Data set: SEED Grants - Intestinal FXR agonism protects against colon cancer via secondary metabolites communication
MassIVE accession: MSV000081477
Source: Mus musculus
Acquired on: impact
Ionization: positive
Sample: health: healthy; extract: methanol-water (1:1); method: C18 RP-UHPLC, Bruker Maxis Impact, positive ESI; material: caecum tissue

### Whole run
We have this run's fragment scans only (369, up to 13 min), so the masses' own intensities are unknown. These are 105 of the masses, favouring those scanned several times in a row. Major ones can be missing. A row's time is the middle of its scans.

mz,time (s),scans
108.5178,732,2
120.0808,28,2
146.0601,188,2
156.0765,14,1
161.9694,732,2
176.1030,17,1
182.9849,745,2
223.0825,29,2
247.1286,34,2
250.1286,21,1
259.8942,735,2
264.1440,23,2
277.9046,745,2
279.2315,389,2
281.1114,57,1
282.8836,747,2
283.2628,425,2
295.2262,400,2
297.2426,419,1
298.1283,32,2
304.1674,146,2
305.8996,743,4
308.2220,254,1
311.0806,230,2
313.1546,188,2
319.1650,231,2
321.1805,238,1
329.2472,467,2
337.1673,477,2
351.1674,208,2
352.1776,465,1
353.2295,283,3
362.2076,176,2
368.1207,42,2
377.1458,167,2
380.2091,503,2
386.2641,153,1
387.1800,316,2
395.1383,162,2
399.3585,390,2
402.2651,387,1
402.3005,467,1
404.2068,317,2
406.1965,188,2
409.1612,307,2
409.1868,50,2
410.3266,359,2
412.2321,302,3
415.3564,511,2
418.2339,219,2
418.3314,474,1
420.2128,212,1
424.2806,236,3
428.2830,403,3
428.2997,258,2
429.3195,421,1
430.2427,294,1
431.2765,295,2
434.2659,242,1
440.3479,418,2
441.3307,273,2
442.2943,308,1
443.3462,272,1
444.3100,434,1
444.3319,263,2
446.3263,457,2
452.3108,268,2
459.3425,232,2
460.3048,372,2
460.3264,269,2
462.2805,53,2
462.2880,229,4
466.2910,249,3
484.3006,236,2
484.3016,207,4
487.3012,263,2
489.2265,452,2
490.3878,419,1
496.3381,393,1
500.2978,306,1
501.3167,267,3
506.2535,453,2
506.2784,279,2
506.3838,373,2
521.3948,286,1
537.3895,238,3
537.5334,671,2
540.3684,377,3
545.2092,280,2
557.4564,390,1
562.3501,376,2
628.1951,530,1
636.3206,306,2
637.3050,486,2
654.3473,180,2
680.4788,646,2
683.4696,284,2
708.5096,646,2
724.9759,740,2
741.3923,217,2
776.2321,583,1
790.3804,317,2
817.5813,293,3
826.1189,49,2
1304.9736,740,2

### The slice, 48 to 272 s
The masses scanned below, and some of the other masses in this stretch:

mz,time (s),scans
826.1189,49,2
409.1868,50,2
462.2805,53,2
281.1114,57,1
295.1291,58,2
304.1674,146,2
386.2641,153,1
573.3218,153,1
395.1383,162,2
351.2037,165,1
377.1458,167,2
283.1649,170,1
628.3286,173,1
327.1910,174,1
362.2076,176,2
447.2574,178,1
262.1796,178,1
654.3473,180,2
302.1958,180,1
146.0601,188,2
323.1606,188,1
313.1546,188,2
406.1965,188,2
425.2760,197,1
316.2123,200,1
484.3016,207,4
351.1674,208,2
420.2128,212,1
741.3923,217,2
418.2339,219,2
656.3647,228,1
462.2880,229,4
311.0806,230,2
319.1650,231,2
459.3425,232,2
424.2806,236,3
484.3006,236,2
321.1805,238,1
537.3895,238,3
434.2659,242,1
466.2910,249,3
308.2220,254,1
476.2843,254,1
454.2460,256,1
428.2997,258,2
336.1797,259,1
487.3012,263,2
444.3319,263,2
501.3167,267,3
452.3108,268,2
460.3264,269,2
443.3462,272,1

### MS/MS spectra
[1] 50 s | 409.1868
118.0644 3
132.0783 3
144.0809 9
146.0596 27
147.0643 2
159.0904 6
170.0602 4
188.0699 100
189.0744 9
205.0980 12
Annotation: The ion is C22H25N4O4+. Confidence 0.99.
Peak formulas, by exact mass: m/z 144.0809 C10H10N+ | m/z 146.0596 C9H8NO+ | m/z 170.0602 C11H8NO+ | m/z 188.0699 C11H10NO2+ | m/z 205.0980 C11H13N2O2+

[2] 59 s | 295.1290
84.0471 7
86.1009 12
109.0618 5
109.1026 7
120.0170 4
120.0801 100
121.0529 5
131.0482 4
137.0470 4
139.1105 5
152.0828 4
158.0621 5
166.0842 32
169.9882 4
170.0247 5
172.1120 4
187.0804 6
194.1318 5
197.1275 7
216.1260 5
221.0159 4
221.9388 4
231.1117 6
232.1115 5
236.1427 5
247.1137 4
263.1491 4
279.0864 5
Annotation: Likely formula C14H18N2O5 ([M+H]+, ion C14H19N2O5+). Confidence 0.97.
Peak formulas, by exact mass: m/z 120.0801 C8H10N+ | m/z 131.0482 C9H7O+ | m/z 172.1120 C12H14N+ | m/z 197.1275 C10H17N2O2+
Chance of each structure for C14H18N2O5 [M+H]+: Glutamylphenylalanine, NC(CCC(=O)NC(Cc1ccccc1)C(=O)O)C(=O)O, p=38% | 4-amino-4-[(1-carboxy-2-phenylethyl)carbamoyl]butanoic acid, NC(CCC(=O)O)C(=O)NC(Cc1ccccc1)C(=O)O, p=4% | other, p=58%

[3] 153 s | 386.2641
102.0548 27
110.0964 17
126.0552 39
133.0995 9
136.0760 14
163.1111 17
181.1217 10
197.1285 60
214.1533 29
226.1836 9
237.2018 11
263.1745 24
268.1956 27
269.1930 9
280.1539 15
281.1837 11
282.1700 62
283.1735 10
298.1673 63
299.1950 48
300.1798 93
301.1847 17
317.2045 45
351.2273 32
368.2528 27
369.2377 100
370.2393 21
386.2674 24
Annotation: Ion formula probably C19H36N3O5+. Confidence 0.56.
Peak formulas, by exact mass: m/z 102.0548 C4H8NO2+ | m/z 110.0964 C7H12N+ | m/z 126.0552 C6H8NO2+ | m/z 136.0760 C8H10NO+ | m/z 163.1111 C11H15O+ | m/z 181.1217 C11H17O2+ | m/z 197.1285 C10H17N2O2+ | m/z 282.1700 C15H24NO4+ | m/z 300.1798 C15H26NO5+ | m/z 351.2273 C19H31N2O4+ | m/z 368.2528 C19H34N3O4+ | m/z 369.2377 C19H33N2O5+ | m/z 386.2674 precursor

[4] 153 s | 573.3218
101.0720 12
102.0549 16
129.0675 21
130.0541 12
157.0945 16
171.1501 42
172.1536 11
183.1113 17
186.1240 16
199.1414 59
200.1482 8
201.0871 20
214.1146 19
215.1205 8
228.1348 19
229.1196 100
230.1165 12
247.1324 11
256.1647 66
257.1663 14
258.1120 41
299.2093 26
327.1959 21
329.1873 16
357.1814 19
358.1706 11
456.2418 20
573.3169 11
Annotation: Likely formula C25H44N6O9 ([M+H]+, ion C25H45N6O9+). Confidence 0.94.
Peak formulas, by exact mass: m/z 102.0549 C4H8NO2+ | m/z 171.1501 C9H19N2O+ | m/z 183.1113 C7H13N5O+• | m/z 186.1240 C8H16N3O2+ | m/z 201.0871 C8H13N2O4+ | m/z 228.1348 C10H18N3O3+ | m/z 229.1196 C11H13N6+ | m/z 230.1165 C12H14N4O+• | m/z 247.1324 C15H19O3+ | m/z 256.1647 C12H22N3O3+ | m/z 258.1120 C15H16NO3+
Chance of each structure for C25H44N6O9 [M+H]+: CC(NC(=O)CNC(=O)C(NC(=O)C(N)C(C)C)C(C)C)C(=O)NC(CCC(=O)O)C(=O)NC(C(=O)O)C(C)C (in silico), p=11% | other, p=89%

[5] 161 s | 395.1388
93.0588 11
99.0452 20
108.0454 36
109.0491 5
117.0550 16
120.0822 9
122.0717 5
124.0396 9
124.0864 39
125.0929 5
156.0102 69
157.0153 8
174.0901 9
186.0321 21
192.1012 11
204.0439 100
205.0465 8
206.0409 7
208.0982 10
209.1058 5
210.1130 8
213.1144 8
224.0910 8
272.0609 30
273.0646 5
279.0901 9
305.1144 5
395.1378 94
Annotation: Likely formula C17H22N4O5S ([M+H]+, ion C17H23N4O5S+). Confidence 0.94. Likely class: Benzene and substituted derivatives.
Peak formulas, by exact mass: m/z 117.0550 C5H9O3+ | m/z 122.0717 C6H8N3+ | m/z 124.0396 C6H6NO2+ | m/z 124.0864 C6H10N3+ | m/z 156.0102 C4H4N4OS+• | m/z 186.0321 C11H6O3+• | m/z 192.1012 C11H14NO2+ | m/z 209.1058 C6H17N4O2S+ | m/z 210.1130 C11H16NO3+ | m/z 224.0910 C11H14NO4+ | m/z 272.0609 C14H12N2O2S+• | m/z 279.0901 C12H15N4O2S+ | m/z 395.1378 precursor
Chance of each structure for C17H22N4O5S [M+H]+: Cc1cc(C)nc(NS(=O)(=O)c2ccc(NC3CC(O)C(CO)O3)cc2)n1 (in silico), p=17% | other, p=83%

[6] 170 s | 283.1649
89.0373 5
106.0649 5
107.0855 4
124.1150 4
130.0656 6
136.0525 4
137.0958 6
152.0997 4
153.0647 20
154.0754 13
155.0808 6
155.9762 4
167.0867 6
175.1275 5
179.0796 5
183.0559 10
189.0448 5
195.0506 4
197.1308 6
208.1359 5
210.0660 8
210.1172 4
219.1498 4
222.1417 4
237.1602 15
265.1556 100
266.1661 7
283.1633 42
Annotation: Likely formula C14H22N2O4 ([M+H]+, ion C14H23N2O4+). Confidence 0.90.
Peak formulas, by exact mass: m/z 106.0649 C7H8N+ | m/z 107.0855 C8H11+ | m/z 130.0656 C9H8N+ | m/z 137.0958 C9H13O+ | m/z 219.1498 C13H19N2O+ | m/z 237.1602 C13H21N2O2+ | m/z 265.1556 C14H21N2O3+ | m/z 283.1633 precursor

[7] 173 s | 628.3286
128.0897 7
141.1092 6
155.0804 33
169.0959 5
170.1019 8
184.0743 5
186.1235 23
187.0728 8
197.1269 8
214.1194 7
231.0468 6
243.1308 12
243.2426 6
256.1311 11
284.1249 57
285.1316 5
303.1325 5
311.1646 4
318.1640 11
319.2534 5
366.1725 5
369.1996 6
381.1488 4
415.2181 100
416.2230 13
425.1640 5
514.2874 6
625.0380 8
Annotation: Likely formula C27H45N7O10 ([M+H]+, ion C27H46N7O10+). Confidence 0.92.
Peak formulas, by exact mass: m/z 155.0804 C5H9N5O+• | m/z 186.1235 C8H16N3O2+ | m/z 187.0728 C8H7N6+ | m/z 214.1194 C9H16N3O3+ | m/z 243.1308 C6H19N4O6+ | m/z 243.2426 C14H31N2O+ | m/z 256.1311 C12H14N7+ | m/z 311.1646 C20H23O3+ | m/z 318.1640 C11H22N6O5+• | m/z 366.1725 C11H24N7O7+ | m/z 415.2181 C18H31N4O7+ | m/z 425.1640 C13H25N6O10+ | m/z 514.2874 C23H40N5O8+
Chance of each structure for C27H45N7O10 [M+H]+: CCC(C)C(NC(=O)C(CCC(=O)O)NC(=O)CNC(=O)C1CCCN1C(=O)C(NC(=O)C(N)CC(N)=O)C(C)C)C(=O)O (in silico), p=8% | CC(C)CC(NC(=O)C(CCC(=O)O)NC(=O)CNC(=O)C1CCCN1C(=O)C(NC(=O)C(N)CC(N)=O)C(C)C)C(=O)O (in silico), p=3% | other, p=89%

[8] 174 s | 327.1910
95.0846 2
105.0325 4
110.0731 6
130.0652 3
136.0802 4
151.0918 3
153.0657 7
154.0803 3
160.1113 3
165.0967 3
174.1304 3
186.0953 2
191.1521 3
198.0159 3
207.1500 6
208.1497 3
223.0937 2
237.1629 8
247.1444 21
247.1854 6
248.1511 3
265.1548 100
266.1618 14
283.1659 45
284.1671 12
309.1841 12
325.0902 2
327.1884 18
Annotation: Ion formula probably C16H27N2O5+. Confidence 0.55.
Peak formulas, by exact mass: m/z 105.0325 C7H5O+ | m/z 153.0657 C7H9N2O2+ | m/z 207.1500 C12H19N2O+ | m/z 247.1444 C14H19N2O2+ | m/z 265.1548 C14H21N2O3+ | m/z 266.1618 C14H22N2O3+• | m/z 283.1659 C14H23N2O4+ | m/z 327.1884 precursor
Chance of each structure for C16H26N2O5 [M+H]+: COC(=O)CCCC(O)C(O)C=Cc1nc(C)n(C)c1C(C)O, p=16% | other, p=84%

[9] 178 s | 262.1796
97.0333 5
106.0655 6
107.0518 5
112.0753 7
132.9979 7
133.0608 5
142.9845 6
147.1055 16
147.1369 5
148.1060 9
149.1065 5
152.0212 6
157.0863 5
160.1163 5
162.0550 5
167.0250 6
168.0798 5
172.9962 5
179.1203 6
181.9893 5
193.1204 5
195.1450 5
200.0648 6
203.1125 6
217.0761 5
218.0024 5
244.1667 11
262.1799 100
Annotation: Ion formula probably C16H24NO2+.

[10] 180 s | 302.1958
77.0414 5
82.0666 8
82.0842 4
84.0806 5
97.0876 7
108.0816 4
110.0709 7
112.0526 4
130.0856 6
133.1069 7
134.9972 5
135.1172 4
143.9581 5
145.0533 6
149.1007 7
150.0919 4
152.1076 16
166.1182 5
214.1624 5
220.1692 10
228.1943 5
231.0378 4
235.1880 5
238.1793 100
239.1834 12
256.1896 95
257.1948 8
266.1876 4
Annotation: Likely formula C15H27NO5 ([M+H]+, ion C15H28NO5+). Confidence 0.75.
Peak formulas, by exact mass: m/z 84.0806 C5H10N+ | m/z 108.0816 C7H10N+ | m/z 130.0856 C6H12NO2+ | m/z 135.1172 C10H15+ | m/z 150.0919 C9H12NO+ | m/z 152.1076 C9H14NO+ | m/z 220.1692 C14H22NO+ | m/z 238.1793 C14H24NO2+

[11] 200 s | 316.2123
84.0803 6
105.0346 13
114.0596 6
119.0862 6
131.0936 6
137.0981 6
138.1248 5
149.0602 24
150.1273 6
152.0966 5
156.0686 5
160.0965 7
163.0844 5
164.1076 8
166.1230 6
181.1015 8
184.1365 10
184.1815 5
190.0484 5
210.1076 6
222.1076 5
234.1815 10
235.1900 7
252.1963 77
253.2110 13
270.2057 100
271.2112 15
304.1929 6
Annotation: Ion formula probably C16H30NO5+. Confidence 0.56.
Peak formulas, by exact mass: m/z 84.0803 C5H10N+ | m/z 119.0862 C9H11+ | m/z 149.0602 C9H9O2+ | m/z 150.1273 C10H16N+ | m/z 160.0965 C7H14NO3+ | m/z 164.1076 C10H14NO+ | m/z 166.1230 C10H16NO+ | m/z 235.1900 C12H27O4+ | m/z 252.1963 C15H26NO2+ | m/z 270.2057 C15H28NO3+

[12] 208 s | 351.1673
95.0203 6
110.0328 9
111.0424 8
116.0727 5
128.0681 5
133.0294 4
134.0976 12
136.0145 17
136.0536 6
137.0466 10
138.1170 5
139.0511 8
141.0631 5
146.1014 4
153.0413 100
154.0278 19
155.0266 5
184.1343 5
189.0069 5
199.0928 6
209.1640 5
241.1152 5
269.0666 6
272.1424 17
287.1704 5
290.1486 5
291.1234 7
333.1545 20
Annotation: Ion formula probably C19H24N2NaO3+. Another ion of the same compound would help confirm this. Confidence 0.86.
Peak formulas, by exact mass: m/z 111.0424 C4H8NaO2+ | m/z 128.0681 C4H11NNaO2+ | m/z 133.0294 C8H5O2+ | m/z 136.0145 C7H4O3+• | m/z 137.0466 C7H7NO2+• | m/z 141.0631 C4H10N2NaO2+ | m/z 153.0413 C7H7NO3+• | m/z 209.1640 C12H21N2O+

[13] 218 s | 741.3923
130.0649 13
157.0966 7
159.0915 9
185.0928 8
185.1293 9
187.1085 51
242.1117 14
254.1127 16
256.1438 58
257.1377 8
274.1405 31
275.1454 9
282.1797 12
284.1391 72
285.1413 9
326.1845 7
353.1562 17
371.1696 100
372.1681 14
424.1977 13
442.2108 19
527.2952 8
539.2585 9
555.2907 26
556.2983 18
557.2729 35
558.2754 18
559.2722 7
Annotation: Likely formula C36H52N8O9 ([M+H]+, ion C36H53N8O9+). Confidence 0.95. Likely class: Polypeptides.
Peak formulas, by exact mass: m/z 130.0649 C9H8N+ | m/z 157.0966 C7H13N2O2+ | m/z 159.0915 C10H11N2+ | m/z 185.0928 C8H13N2O3+ | m/z 185.1293 C9H17N2O2+ | m/z 187.1085 C8H15N2O3+ | m/z 254.1127 C11H16N3O4+ | m/z 256.1438 C15H18N3O+ | m/z 257.1377 C13H21O5+ | m/z 282.1797 C12H22N6O2+• | m/z 284.1391 C16H18N3O2+ | m/z 371.1696 C18H27O8+ | m/z 555.2907 C28H39N6O6+ | m/z 556.2983 C25H42N5O9+ | m/z 558.2754 C22H38N8O9+•
Chance of each structure for C36H52N8O9 [M+H]+: CCC(C)C(NC(=O)C(C)N)C(=O)N1CCCC1C(=O)NC(Cc1c[nH]c2ccccc12)C(=O)NC(CO)C(=O)N1CCCC1C(=O)NC(C)C(=O)O (in silico), p=12% | other, p=88%

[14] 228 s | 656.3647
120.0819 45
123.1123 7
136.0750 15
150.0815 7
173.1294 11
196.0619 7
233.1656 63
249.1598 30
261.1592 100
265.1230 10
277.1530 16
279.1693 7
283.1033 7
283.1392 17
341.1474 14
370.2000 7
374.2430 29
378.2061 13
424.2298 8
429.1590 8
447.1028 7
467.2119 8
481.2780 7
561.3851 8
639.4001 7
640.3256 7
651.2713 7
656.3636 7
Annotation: Ion formula probably C34H50N5O8+. Confidence 0.83.
Peak formulas, by exact mass: m/z 136.0750 C8H10NO+ | m/z 173.1294 C8H17N2O2+ | m/z 196.0619 C10H6N5+ | m/z 233.1656 C14H21N2O+ | m/z 249.1598 C14H21N2O2+ | m/z 261.1592 C15H21N2O2+ | m/z 265.1230 C18H17O2+ | m/z 283.1033 C11H15N4O5+ | m/z 374.2430 C21H32N3O3+ | m/z 378.2061 C24H28NO3+ | m/z 467.2119 C21H31N4O8+ | m/z 656.3636 precursor
Chance of each structure for C34H49N5O8 [M+H]+: CCC(C)C(NC(=O)C(CCCCN)NC(=O)c1cc(O)ccc1O)C(=O)NC(Cc1ccccc1)C(=O)NC(CC(C)C)C(=O)O, p=11% | CCC(C)C(NC(=O)C(Cc1ccccc1)NC(=O)C(NC(=O)C(CCCCN)NC(=O)c1cc(O)ccc1O)C(C)CC)C(=O)O, p=7% | CC(C)CC(N)C(=O)NC(Cc1ccccc1)C(=O)NC(CC(C)C)C(=O)NC(C(=O)NC(Cc1ccc(O)cc1)C(=O)O)C(C)O (in silico), p=4% | other, p=78%

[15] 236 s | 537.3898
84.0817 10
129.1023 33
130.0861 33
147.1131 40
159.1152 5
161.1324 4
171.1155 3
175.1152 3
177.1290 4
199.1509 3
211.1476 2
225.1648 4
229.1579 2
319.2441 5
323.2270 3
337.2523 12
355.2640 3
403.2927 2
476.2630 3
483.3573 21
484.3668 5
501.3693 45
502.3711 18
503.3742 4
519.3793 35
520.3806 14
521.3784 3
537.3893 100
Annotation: Likely formula C30H52N2O6 ([M+H]+, ion C30H53N2O6+). Confidence 0.97.
Peak formulas, by exact mass: m/z 84.0817 C5H10N+ | m/z 129.1023 C6H13N2O+ | m/z 130.0861 C6H12NO2+ | m/z 147.1131 C6H15N2O2+ | m/z 161.1324 C12H17+ | m/z 211.1476 C16H19+ | m/z 229.1579 C16H21O+ | m/z 483.3573 C30H47N2O3+ | m/z 484.3668 C30H48N2O3+• | m/z 501.3693 C30H49N2O4+ | m/z 519.3793 C30H51N2O5+ | m/z 537.3893 precursor

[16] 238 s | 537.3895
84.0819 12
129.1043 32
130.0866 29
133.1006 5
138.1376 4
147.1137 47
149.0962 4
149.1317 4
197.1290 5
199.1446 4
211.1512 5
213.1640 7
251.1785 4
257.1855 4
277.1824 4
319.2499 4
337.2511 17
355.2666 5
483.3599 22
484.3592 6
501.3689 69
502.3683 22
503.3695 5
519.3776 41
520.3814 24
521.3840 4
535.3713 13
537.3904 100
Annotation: Likely formula C30H52N2O6 ([M+H]+, ion C30H53N2O6+). Confidence 0.95.
Peak formulas, by exact mass: m/z 130.0866 C6H12NO2+ | m/z 133.1006 C10H13+ | m/z 147.1137 C6H15N2O2+ | m/z 149.0962 C10H13O+ | m/z 149.1317 C11H17+ | m/z 197.1290 C10H17N2O2+ | m/z 199.1446 C10H19N2O2+ | m/z 213.1640 C16H21+ | m/z 251.1785 C19H23+ | m/z 257.1855 C13H25N2O3+ | m/z 483.3599 C30H47N2O3+ | m/z 501.3689 C30H49N2O4+ | m/z 519.3776 C30H51N2O5+ | m/z 537.3904 precursor

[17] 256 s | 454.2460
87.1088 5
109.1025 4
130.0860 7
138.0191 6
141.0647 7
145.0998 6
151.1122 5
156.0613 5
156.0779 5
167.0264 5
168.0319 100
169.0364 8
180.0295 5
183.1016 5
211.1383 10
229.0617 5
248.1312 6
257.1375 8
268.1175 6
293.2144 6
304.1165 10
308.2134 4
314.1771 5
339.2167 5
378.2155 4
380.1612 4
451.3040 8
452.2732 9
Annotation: By mass alone: 151.1122 C10H15O+, 130.0860 C6H12NO2+.

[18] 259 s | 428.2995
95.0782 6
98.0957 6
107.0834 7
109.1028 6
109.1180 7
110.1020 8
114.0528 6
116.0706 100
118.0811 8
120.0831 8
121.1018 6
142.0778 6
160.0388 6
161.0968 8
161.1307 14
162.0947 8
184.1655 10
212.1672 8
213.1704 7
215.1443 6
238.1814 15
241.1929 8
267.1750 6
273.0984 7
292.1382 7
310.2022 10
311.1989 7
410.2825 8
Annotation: Ion formula probably C23H42NO6+. Confidence 0.54.
Peak formulas, by exact mass: m/z 98.0957 C6H12N+ | m/z 116.0706 C5H10NO2+ | m/z 121.1018 C9H13+ | m/z 160.0388 C9H6NO2+ | m/z 161.0968 C11H13O+ | m/z 310.2022 C17H28NO4+

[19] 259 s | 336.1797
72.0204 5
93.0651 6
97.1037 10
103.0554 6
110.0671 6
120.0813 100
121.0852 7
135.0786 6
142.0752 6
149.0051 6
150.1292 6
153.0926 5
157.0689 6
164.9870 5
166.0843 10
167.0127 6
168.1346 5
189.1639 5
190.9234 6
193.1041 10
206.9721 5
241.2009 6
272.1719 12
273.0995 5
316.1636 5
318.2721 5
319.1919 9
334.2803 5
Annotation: Ion formula probably C18H26NO5+. Confidence 0.56.
Peak formulas, by exact mass: m/z 120.0813 C8H10N+ | m/z 189.1639 C14H21+
Chance of each structure for C18H25NO5 [M+H]+: 9-[[(1S)-1-carboxy-2-phenylethyl]amino]-9-oxononanoic acid, O=C(O)CCCCCCCC(=O)NC(Cc1ccccc1)C(=O)O (in silico), p=12% | other, p=88%

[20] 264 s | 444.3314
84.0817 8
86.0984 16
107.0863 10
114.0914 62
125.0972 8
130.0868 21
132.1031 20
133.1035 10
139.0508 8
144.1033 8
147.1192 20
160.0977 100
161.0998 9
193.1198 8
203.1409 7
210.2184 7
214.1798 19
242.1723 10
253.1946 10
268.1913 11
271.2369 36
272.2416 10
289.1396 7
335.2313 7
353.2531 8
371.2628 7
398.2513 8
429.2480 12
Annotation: Ion formula probably C24H46NO6+. A better scan would help confirm this. Confidence 0.77.
Peak formulas, by exact mass: m/z 84.0817 C5H10N+ | m/z 107.0863 C8H11+ | m/z 114.0914 C6H12NO+ | m/z 130.0868 C6H12NO2+ | m/z 160.0977 C7H14NO3+ | m/z 214.1798 C12H24NO2+ | m/z 268.1913 C15H26NO3+

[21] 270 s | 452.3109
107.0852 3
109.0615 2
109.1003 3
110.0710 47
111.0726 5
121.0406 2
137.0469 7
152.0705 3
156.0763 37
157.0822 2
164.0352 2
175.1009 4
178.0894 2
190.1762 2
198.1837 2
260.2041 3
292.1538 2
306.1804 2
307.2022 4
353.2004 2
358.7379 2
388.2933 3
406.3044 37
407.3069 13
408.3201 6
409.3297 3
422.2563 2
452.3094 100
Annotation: Likely formula C24H41N3O5 ([M+H]+, ion C24H42N3O5+). Confidence 0.90. Likely class: Carboxylic acids and derivatives.
Peak formulas, by exact mass: m/z 107.0852 C8H11+ | m/z 109.1003 C8H13+ | m/z 110.0710 C5H8N3+ | m/z 121.0406 C6H5N2O+ | m/z 137.0469 C7H7NO2+• | m/z 152.0705 C8H10NO2+ | m/z 156.0763 C6H10N3O2+ | m/z 292.1538 C16H22NO4+ | m/z 307.2022 C17H27N2O3+ | m/z 452.3094 precursor
Chance of each structure for C24H41N3O5 [M+H]+: O=C(O)CCCCCCCCCCCCCCCCC(=O)NC(Cc1cnc[nH]1)C(=O)O (in silico), p=12% | O=C(CCCCCCCC1OC1CCCCCCCCO)NC(Cc1cnc[nH]1)C(=O)O (in silico), p=4% | other, p=84%

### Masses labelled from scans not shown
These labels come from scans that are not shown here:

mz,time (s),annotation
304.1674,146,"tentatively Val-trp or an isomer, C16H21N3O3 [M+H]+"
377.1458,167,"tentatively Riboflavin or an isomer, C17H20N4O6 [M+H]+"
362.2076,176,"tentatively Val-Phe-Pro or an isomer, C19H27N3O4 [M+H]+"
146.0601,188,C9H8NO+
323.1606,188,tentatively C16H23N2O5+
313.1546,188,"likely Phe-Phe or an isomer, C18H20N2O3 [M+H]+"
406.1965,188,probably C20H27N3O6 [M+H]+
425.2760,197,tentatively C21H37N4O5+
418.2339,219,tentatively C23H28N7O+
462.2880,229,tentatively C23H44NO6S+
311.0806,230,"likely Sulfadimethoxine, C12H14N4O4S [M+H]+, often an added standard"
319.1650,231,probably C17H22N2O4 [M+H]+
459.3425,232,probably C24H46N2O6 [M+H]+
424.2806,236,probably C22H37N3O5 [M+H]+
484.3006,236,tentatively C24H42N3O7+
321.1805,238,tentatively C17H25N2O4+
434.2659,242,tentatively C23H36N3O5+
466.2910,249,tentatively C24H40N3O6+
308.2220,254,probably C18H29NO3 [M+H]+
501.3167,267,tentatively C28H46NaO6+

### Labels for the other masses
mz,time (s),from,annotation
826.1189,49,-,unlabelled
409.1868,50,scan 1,C22H25N4O4+
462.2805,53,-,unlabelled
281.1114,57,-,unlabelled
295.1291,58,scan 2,probably C14H18N2O5 [M+H]+
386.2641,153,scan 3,tentatively C19H36N3O5+
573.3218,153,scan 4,probably C25H44N6O9 [M+H]+
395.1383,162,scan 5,probably C17H22N4O5S [M+H]+
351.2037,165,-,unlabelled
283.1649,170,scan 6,probably C14H22N2O4 [M+H]+
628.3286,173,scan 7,probably C27H45N7O10 [M+H]+
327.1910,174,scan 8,tentatively C16H27N2O5+
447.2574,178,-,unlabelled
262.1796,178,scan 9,tentatively C16H24NO2+
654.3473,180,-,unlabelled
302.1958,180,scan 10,probably C15H27NO5 [M+H]+
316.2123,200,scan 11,tentatively C16H30NO5+
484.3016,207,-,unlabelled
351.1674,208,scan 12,tentatively C19H24N2NaO3+
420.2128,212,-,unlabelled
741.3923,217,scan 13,probably C36H52N8O9 [M+H]+
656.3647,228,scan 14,tentatively C34H50N5O8+
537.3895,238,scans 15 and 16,probably C30H52N2O6 [M+H]+
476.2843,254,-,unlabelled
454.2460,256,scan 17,unlabelled
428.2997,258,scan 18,tentatively C23H42NO6+
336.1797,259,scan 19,tentatively C18H26NO5+
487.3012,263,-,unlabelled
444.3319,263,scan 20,tentatively C24H46NO6+
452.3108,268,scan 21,probably C24H41N3O5 [M+H]+
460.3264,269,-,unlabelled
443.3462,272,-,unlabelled